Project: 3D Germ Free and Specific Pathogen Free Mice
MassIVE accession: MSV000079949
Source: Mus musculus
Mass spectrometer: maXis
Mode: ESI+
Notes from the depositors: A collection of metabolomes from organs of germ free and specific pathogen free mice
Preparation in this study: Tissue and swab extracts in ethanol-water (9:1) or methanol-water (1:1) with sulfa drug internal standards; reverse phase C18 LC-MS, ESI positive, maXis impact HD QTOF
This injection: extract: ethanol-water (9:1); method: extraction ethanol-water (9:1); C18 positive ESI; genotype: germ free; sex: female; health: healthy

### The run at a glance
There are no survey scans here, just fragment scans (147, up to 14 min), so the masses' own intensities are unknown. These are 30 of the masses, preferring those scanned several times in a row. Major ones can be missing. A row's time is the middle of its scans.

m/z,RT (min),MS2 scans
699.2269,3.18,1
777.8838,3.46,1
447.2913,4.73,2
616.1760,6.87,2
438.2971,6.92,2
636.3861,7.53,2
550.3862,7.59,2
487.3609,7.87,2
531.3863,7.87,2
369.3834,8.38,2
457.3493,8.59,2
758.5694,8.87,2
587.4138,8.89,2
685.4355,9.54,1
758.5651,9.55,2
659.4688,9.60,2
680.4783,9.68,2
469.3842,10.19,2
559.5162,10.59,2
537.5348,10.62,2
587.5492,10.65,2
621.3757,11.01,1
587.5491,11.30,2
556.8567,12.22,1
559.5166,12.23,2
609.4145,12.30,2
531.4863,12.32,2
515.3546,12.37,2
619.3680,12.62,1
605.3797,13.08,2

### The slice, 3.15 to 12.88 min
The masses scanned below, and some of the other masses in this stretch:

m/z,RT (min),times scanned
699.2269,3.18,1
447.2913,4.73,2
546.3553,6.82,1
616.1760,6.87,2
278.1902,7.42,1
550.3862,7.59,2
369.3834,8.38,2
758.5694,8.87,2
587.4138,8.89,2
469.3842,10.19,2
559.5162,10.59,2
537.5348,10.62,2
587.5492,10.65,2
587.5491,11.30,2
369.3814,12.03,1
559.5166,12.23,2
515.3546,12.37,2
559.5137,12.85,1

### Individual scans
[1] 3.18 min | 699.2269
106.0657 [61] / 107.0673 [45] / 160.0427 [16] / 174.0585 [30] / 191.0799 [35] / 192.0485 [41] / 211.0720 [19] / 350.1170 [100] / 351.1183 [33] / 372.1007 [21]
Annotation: Tentative composition C32H39N6O8S2+. Estimated probability 0.84.
Peak assignments: 106.0657: C7H8N+ | 160.0427: C6H10NO2S+ | 174.0585: C7H12NO2S+ | 192.0485: C10H10NOS+

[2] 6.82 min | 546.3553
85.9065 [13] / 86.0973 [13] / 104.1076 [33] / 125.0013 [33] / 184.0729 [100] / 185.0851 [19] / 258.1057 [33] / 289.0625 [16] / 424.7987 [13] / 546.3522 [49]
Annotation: Tentatively the lipid LPC 20:3 (C28H52NO7P, [M+H]+). Estimated probability 0.66.
Peak assignments: 86.0973: C5H12N+ | 104.1076: C5H14NO+ | 184.0729: C5H15NO4P+ | 546.3522: C28H53NO7P+ precursor

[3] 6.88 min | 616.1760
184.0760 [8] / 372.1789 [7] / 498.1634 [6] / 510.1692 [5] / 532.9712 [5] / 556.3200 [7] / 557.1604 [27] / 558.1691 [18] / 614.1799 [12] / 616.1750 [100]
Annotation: No confident formula. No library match.

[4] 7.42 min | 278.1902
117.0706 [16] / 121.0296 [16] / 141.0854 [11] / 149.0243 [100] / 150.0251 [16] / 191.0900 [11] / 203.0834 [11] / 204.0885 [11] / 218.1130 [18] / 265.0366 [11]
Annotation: Tentative composition C20H24N+. Much of the strong signal is not assigned to this ion.

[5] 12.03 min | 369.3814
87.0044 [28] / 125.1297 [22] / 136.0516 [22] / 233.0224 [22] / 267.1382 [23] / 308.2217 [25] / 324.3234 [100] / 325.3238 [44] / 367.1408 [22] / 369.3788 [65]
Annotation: Neutral losses: C2H7N to 324.3234. No confident formula. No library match.

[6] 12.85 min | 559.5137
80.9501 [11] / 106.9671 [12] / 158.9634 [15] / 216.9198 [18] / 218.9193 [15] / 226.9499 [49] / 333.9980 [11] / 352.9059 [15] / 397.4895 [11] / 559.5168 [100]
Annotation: Reads as inorganic or metal-containing ion. Estimated probability 0.65.

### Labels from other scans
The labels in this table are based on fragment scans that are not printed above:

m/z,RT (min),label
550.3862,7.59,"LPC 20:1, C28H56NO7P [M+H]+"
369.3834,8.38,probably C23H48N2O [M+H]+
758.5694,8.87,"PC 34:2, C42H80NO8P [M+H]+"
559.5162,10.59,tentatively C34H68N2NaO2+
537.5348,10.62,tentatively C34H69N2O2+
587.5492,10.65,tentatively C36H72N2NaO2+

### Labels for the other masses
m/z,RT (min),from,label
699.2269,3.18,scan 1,tentatively C32H39N6O8S2+
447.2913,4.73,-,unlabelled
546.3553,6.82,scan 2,"tentatively LPC 20:3, C28H52NO7P [M+H]+"
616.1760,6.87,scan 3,unlabelled
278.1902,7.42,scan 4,tentatively C20H24N+ (the spectrum may be mixed)
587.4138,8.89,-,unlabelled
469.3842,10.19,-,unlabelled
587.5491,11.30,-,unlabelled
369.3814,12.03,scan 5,unlabelled
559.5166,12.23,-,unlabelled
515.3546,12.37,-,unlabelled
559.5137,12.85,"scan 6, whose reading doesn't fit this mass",unlabelled